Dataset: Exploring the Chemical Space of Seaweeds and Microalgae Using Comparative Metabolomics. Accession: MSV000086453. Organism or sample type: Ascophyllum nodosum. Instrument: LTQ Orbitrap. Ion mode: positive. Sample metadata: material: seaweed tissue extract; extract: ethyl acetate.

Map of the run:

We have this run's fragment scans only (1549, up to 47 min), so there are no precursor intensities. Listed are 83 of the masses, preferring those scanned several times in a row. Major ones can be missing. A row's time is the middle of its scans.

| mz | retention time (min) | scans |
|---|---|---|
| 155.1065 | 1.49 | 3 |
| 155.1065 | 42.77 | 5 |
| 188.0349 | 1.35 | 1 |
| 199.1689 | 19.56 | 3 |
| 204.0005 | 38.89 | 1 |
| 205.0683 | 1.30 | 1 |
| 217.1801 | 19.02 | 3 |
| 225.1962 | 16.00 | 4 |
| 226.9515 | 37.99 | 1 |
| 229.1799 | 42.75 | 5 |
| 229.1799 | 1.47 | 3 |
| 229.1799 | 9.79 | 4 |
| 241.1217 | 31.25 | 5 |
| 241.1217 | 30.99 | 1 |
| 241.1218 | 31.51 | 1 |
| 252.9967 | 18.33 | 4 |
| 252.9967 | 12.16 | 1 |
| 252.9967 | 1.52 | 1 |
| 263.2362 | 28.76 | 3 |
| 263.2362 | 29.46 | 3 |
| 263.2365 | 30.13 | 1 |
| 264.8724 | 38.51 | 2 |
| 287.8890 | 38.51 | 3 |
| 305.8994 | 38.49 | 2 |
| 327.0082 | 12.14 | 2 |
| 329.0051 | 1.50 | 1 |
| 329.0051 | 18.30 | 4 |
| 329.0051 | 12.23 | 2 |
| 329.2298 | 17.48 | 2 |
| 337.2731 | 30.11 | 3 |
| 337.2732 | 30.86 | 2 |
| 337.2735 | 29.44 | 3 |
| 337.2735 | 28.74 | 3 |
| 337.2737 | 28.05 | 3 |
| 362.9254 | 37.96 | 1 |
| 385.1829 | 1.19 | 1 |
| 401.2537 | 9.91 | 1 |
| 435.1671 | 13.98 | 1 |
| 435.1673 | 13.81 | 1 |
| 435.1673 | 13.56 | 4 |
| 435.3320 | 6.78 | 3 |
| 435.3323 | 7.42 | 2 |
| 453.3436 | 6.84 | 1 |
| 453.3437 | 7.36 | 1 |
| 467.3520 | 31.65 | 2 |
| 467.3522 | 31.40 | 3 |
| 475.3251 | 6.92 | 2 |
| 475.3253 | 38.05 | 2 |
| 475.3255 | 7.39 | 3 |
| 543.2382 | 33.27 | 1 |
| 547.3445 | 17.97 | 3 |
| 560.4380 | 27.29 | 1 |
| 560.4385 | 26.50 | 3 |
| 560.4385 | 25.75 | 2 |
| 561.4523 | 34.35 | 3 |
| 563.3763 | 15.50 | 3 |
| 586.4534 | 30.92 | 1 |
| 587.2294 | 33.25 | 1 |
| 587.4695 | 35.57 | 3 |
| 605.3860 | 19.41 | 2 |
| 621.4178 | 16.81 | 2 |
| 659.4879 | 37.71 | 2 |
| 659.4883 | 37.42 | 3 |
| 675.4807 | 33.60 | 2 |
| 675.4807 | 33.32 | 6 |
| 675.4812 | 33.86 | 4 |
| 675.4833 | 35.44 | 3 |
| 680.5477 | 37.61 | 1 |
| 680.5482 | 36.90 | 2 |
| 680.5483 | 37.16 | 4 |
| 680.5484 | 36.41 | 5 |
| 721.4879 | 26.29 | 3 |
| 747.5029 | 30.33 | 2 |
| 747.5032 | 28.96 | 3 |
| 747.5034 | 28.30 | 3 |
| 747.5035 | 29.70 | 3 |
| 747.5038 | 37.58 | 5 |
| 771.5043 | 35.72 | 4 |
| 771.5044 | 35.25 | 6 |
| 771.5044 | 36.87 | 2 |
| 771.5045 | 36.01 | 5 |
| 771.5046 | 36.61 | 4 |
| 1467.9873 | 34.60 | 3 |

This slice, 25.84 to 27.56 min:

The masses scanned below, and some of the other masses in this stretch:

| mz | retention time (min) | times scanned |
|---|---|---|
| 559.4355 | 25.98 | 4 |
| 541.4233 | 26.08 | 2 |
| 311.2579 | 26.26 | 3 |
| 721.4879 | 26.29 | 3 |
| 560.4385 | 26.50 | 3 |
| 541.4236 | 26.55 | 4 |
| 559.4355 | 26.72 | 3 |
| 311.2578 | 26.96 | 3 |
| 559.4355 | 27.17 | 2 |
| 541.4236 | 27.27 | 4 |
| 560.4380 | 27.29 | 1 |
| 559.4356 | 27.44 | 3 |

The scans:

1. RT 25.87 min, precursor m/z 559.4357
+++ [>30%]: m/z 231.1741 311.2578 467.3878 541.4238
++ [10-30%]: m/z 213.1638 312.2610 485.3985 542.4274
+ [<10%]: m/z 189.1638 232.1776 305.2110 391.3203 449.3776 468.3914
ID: Ion formula C35H59O5+; adduct and structure open. Confidence 0.98.
Fragment ions:
- 213.1638 = C16H21+
- 231.1741 = C16H23O+
- 305.2110 = C19H29O3+
- 311.2578 = C19H35O3+
- 449.3776 = C32H49O+
- 467.3878 = C32H51O2+ loss of C3H8O3
- 485.3985 = C32H53O3+ loss of C3H6O2
- 541.4238 = C35H57O4+ loss of H2O

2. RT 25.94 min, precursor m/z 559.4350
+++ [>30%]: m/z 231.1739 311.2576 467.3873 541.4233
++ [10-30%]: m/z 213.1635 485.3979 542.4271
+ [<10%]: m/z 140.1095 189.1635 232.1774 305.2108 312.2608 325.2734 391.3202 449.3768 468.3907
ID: Ion formula C35H59O5+; adduct and structure open. Confidence 0.98.
Fragment ions:
- 213.1635 = C16H21+
- 231.1739 = C16H23O+
- 305.2108 = C19H29O3+
- 311.2576 = C19H35O3+
- 449.3768 = C32H49O+
- 467.3873 = C32H51O2+ loss of C3H8O3
- 485.3979 = C32H53O3+ loss of C3H6O2

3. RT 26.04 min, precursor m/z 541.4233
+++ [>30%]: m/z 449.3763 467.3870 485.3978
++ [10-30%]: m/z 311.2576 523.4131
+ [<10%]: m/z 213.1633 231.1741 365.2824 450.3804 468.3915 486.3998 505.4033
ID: Neutral losses: H2O to 523.4131. Ranked ion formulas (unconfirmed): C33H58NaO4+, score 0.25. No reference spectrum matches.

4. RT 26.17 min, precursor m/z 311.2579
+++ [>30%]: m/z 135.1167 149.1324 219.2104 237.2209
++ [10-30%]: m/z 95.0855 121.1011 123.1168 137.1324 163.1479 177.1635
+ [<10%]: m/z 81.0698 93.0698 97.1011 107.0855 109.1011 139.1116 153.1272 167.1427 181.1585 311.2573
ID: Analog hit: MG 18:1 | [M+H-H2O]+ | delta -28.0313 | -C2H4. Ion formula C19H35O3+. The scaffold is a hypothesis.
Fragment ions:
- 81.0698 = C6H9+
- 93.0698 = C7H9+
- 95.0855 = C7H11+
- 97.1011 = C7H13+
- 107.0855 = C8H11+
- 109.1011 = C8H13+
- 121.1011 = C9H13+
- 123.1168 = C9H15+
- 135.1167 = C10H15+
- 137.1324 = C10H17+
- 139.1116 = C9H15O+
- 149.1324 = C11H17+
- 153.1272 = C10H17O+
- 163.1479 = C12H19+
- 167.1427 = C11H19O+
- 177.1635 = C13H21+
- 181.1585 = C12H21O+
- 219.2104 = C16H27+ loss of C3H8O3
- 237.2209 = C16H29O+ loss of C3H6O2
- 311.2573 = precursor

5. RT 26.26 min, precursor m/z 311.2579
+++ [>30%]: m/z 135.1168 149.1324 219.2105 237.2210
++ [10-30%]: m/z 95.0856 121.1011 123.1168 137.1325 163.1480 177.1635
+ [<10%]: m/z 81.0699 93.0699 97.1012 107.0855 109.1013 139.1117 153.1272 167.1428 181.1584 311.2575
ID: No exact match. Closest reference: MG 18:1 ([M+H-H2O]+ 339.2894), shifted by -28.0313 (-C2H4). Ion formula C19H35O3+. The scaffold is a hypothesis.
Fragment ions:
- 81.0699 = C6H9+
- 93.0699 = C7H9+
- 95.0856 = C7H11+
- 97.1012 = C7H13+
- 107.0855 = C8H11+
- 109.1013 = C8H13+
- 121.1011 = C9H13+
- 123.1168 = C9H15+
- 135.1168 = C10H15+
- 137.1325 = C10H17+
- 139.1117 = C9H15O+
- 149.1324 = C11H17+
- 153.1272 = C10H17O+
- 163.1480 = C12H19+
- 167.1428 = C11H19O+
- 177.1635 = C13H21+
- 181.1584 = C12H21O+
- 219.2105 = C16H27+ loss of C3H8O3
- 237.2210 = C16H29O+ loss of C3H6O2
- 311.2575 = precursor

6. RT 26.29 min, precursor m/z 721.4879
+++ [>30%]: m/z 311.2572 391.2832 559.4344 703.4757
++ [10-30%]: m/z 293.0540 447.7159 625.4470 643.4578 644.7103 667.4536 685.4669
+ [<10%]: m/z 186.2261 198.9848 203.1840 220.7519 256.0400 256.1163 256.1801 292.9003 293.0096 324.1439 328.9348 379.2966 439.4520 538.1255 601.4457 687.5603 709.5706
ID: Neutral losses: H2O to 703.4757, 2 H2O to 685.4669, C6H10O5 to 559.4344. Ranked ion formulas (unconfirmed): C40H66N4NaO6+, score 0.08. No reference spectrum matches.

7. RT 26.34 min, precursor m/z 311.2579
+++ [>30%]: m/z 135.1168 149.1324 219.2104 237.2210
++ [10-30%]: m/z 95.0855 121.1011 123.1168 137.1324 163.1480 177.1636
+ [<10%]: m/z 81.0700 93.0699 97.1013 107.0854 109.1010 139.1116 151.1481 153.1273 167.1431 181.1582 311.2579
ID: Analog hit: MG 18:1 | [M+H-H2O]+ | delta -28.0313 | -C2H4. That gives C19H35O3+. The formula is firmer than the structure.
Fragment ions:
- 81.0700 = C6H9+
- 93.0699 = C7H9+
- 95.0855 = C7H11+
- 97.1013 = C7H13+
- 107.0854 = C8H11+
- 109.1010 = C8H13+
- 121.1011 = C9H13+
- 123.1168 = C9H15+
- 135.1168 = C10H15+
- 137.1324 = C10H17+
- 139.1116 = C9H15O+
- 149.1324 = C11H17+
- 151.1481 = C11H19+
- 153.1273 = C10H17O+
- 163.1480 = C12H19+
- 167.1431 = C11H19O+
- 177.1636 = C13H21+
- 181.1582 = C12H21O+
- 219.2104 = C16H27+ loss of C3H8O3
- 237.2210 = C16H29O+ loss of C3H6O2
- 311.2579 = precursor

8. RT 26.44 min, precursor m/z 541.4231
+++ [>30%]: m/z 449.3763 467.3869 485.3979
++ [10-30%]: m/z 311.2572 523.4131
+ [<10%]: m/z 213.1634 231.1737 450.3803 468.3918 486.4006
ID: Neutral losses: H2O to 523.4131. Ranked ion formulas (unconfirmed): C33H58NaO4+, score 0.27. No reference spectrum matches.

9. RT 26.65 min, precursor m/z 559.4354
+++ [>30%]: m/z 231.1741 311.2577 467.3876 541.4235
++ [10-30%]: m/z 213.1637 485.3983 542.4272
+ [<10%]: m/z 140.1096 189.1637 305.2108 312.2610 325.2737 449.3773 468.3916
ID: Ion formula C35H59O5+; adduct and structure open. Confidence 0.98.
Fragment ions:
- 189.1637 = C14H21+
- 213.1637 = C16H21+
- 231.1741 = C16H23O+
- 305.2108 = C19H29O3+
- 311.2577 = C19H35O3+
- 449.3773 = C32H49O+
- 467.3876 = C32H51O2+ loss of C3H8O3
- 485.3983 = C32H53O3+ loss of C3H6O2
- 541.4235 = C35H57O4+ loss of H2O

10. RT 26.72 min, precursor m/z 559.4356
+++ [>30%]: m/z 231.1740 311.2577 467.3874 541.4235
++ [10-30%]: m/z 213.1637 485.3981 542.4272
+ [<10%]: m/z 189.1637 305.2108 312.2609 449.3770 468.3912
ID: Ion formula C35H59O5+; adduct and structure open. Confidence 0.98.
Fragment ions:
- 213.1637 = C16H21+
- 231.1740 = C16H23O+
- 305.2108 = C19H29O3+
- 311.2577 = C19H35O3+
- 449.3770 = C32H49O+
- 467.3874 = C32H51O2+ loss of C3H8O3
- 485.3981 = C32H53O3+ loss of C3H6O2
- 541.4235 = C35H57O4+ loss of H2O

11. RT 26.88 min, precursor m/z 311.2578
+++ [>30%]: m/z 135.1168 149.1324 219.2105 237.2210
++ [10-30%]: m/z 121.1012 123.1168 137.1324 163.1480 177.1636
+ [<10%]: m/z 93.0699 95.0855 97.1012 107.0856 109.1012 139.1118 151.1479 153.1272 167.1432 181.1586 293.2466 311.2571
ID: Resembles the [M+H-H2O]+ spectrum of MG 18:1 (m/z 339.2894); the precursor differs by -C2H4. That gives C19H35O3+. The scaffold is a hypothesis.
Fragment ions:
- 93.0699 = C7H9+
- 95.0855 = C7H11+
- 97.1012 = C7H13+
- 107.0856 = C8H11+
- 109.1012 = C8H13+
- 121.1012 = C9H13+
- 123.1168 = C9H15+
- 135.1168 = C10H15+
- 137.1324 = C10H17+
- 139.1118 = C9H15O+
- 149.1324 = C11H17+
- 151.1479 = C11H19+
- 153.1272 = C10H17O+
- 163.1480 = C12H19+
- 167.1432 = C11H19O+
- 177.1636 = C13H21+
- 181.1586 = C12H21O+
- 219.2105 = C16H27+ loss of C3H8O3
- 237.2210 = C16H29O+ loss of C3H6O2
- 311.2571 = precursor

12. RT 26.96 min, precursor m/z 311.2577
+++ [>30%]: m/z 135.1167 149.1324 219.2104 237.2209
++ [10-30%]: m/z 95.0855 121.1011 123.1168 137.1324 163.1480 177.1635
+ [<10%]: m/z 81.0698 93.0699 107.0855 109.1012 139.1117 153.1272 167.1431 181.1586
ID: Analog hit: MG 18:1 | [M+H-H2O]+ | delta -28.0313 | -C2H4. That gives C19H35O3+. The formula is firmer than the structure.
Fragment ions:
- 81.0698 = C6H9+
- 93.0699 = C7H9+
- 95.0855 = C7H11+
- 107.0855 = C8H11+
- 109.1012 = C8H13+
- 121.1011 = C9H13+
- 123.1168 = C9H15+
- 135.1167 = C10H15+
- 137.1324 = C10H17+
- 139.1117 = C9H15O+
- 149.1324 = C11H17+
- 153.1272 = C10H17O+
- 163.1480 = C12H19+
- 167.1431 = C11H19O+
- 177.1635 = C13H21+
- 181.1586 = C12H21O+
- 219.2104 = C16H27+ loss of C3H8O3
- 237.2209 = C16H29O+ loss of C3H6O2

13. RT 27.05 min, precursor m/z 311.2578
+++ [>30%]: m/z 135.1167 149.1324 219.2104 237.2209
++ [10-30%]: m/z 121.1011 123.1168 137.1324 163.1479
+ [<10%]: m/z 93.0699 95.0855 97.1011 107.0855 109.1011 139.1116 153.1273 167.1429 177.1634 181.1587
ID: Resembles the [M+H-H2O]+ spectrum of MG 18:1 (m/z 339.2894); the precursor differs by -C2H4. Ion formula C19H35O3+. The link is tentative.
Fragment ions:
- 93.0699 = C7H9+
- 95.0855 = C7H11+
- 97.1011 = C7H13+
- 107.0855 = C8H11+
- 109.1011 = C8H13+
- 121.1011 = C9H13+
- 123.1168 = C9H15+
- 135.1167 = C10H15+
- 137.1324 = C10H17+
- 139.1116 = C9H15O+
- 149.1324 = C11H17+
- 153.1273 = C10H17O+
- 163.1479 = C12H19+
- 167.1429 = C11H19O+
- 177.1634 = C13H21+
- 181.1587 = C12H21O+
- 219.2104 = C16H27+ loss of C3H8O3
- 237.2209 = C16H29O+ loss of C3H6O2

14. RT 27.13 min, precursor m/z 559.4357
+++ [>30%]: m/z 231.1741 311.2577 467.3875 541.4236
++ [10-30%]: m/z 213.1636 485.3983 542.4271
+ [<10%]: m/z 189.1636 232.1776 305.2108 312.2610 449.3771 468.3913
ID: Ion formula C35H59O5+; adduct and structure open. Confidence 0.98. Likely class: Glycerolipids.
Fragment ions:
- 213.1636 = C16H21+
- 231.1741 = C16H23O+
- 305.2108 = C19H29O3+
- 311.2577 = C19H35O3+
- 449.3771 = C32H49O+
- 467.3875 = C32H51O2+ loss of C3H8O3
- 485.3983 = C32H53O3+ loss of C3H6O2
- 541.4236 = C35H57O4+ loss of H2O

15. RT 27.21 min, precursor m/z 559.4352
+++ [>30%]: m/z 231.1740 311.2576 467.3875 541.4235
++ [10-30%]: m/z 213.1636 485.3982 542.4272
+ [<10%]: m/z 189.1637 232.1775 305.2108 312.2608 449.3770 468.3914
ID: Ion formula C35H59O5+; adduct and structure open. Confidence 0.98.
Fragment ions:
- 213.1636 = C16H21+
- 231.1740 = C16H23O+
- 305.2108 = C19H29O3+
- 311.2576 = C19H35O3+
- 449.3770 = C32H49O+
- 467.3875 = C32H51O2+ loss of C3H8O3
- 485.3982 = C32H53O3+ loss of C3H6O2

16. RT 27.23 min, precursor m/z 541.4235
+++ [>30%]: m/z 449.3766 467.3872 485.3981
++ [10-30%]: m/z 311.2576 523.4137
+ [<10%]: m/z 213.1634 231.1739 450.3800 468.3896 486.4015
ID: Neutral losses: H2O to 523.4137. Ranked ion formulas (unconfirmed): C33H58NaO4+, score 0.19. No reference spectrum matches.

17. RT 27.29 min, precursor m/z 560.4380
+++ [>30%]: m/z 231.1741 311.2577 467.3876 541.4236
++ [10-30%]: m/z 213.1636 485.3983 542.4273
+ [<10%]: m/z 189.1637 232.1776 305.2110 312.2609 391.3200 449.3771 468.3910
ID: Ion formula probably C35H59O5+.

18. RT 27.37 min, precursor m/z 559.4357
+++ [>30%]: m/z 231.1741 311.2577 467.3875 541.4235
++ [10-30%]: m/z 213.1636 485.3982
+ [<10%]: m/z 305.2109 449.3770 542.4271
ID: Ion formula probably C35H59O5+.
Fragment ions:
- 213.1636 = C16H21+
- 231.1741 = C16H23O+
- 305.2109 = C19H29O3+
- 311.2577 = C19H35O3+
- 449.3770 = C32H49O+
- 467.3875 = C32H51O2+ loss of C3H8O3
- 485.3982 = C32H53O3+ loss of C3H6O2
- 541.4235 = C35H57O4+ loss of H2O

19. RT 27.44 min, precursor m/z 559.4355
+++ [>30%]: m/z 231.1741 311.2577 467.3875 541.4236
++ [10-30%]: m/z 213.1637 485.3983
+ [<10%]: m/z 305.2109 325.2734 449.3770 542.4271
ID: Ion formula probably C35H59O5+.
Fragment ions:
- 213.1637 = C16H21+
- 231.1741 = C16H23O+
- 305.2109 = C19H29O3+
- 311.2577 = C19H35O3+
- 449.3770 = C32H49O+
- 467.3875 = C32H51O2+ loss of C3H8O3
- 485.3983 = C32H53O3+ loss of C3H6O2
- 541.4236 = C35H57O4+ loss of H2O

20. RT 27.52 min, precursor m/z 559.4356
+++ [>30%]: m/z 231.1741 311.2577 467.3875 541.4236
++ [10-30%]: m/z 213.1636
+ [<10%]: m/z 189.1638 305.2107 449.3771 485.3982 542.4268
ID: Ion formula probably C35H59O5+.
Fragment ions:
- 213.1636 = C16H21+
- 231.1741 = C16H23O+
- 305.2107 = C19H29O3+
- 311.2577 = C19H35O3+
- 449.3771 = C32H49O+
- 467.3875 = C32H51O2+ loss of C3H8O3
- 485.3982 = C32H53O3+ loss of C3H6O2
- 541.4236 = C35H57O4+ loss of H2O

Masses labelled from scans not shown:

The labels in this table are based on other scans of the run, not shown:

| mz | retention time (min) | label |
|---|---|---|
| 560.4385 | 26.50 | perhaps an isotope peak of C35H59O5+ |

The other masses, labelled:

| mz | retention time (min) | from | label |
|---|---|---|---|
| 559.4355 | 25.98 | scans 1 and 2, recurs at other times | C35H59O5+ (perhaps background, or a peak's tail) |
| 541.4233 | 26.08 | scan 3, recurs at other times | no label (perhaps background, or a peak's tail) |
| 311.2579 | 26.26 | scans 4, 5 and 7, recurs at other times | C19H35O3+ (perhaps background, or a peak's tail) |
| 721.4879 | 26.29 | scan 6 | no label |
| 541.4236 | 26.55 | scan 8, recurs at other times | no label (perhaps background, or a peak's tail) |
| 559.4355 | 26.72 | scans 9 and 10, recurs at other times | C35H59O5+ (perhaps background, or a peak's tail) |
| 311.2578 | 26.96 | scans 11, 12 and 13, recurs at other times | C19H35O3+ (perhaps background, or a peak's tail) |
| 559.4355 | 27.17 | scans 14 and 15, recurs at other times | C35H59O5+ (perhaps background, or a peak's tail) |
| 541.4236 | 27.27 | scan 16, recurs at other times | no label (perhaps background, or a peak's tail) |
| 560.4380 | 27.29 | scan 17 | perhaps an isotope peak of C35H59O5+ |
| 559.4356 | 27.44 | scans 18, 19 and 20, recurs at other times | tentatively C35H59O5+ (perhaps background, or a peak's tail) |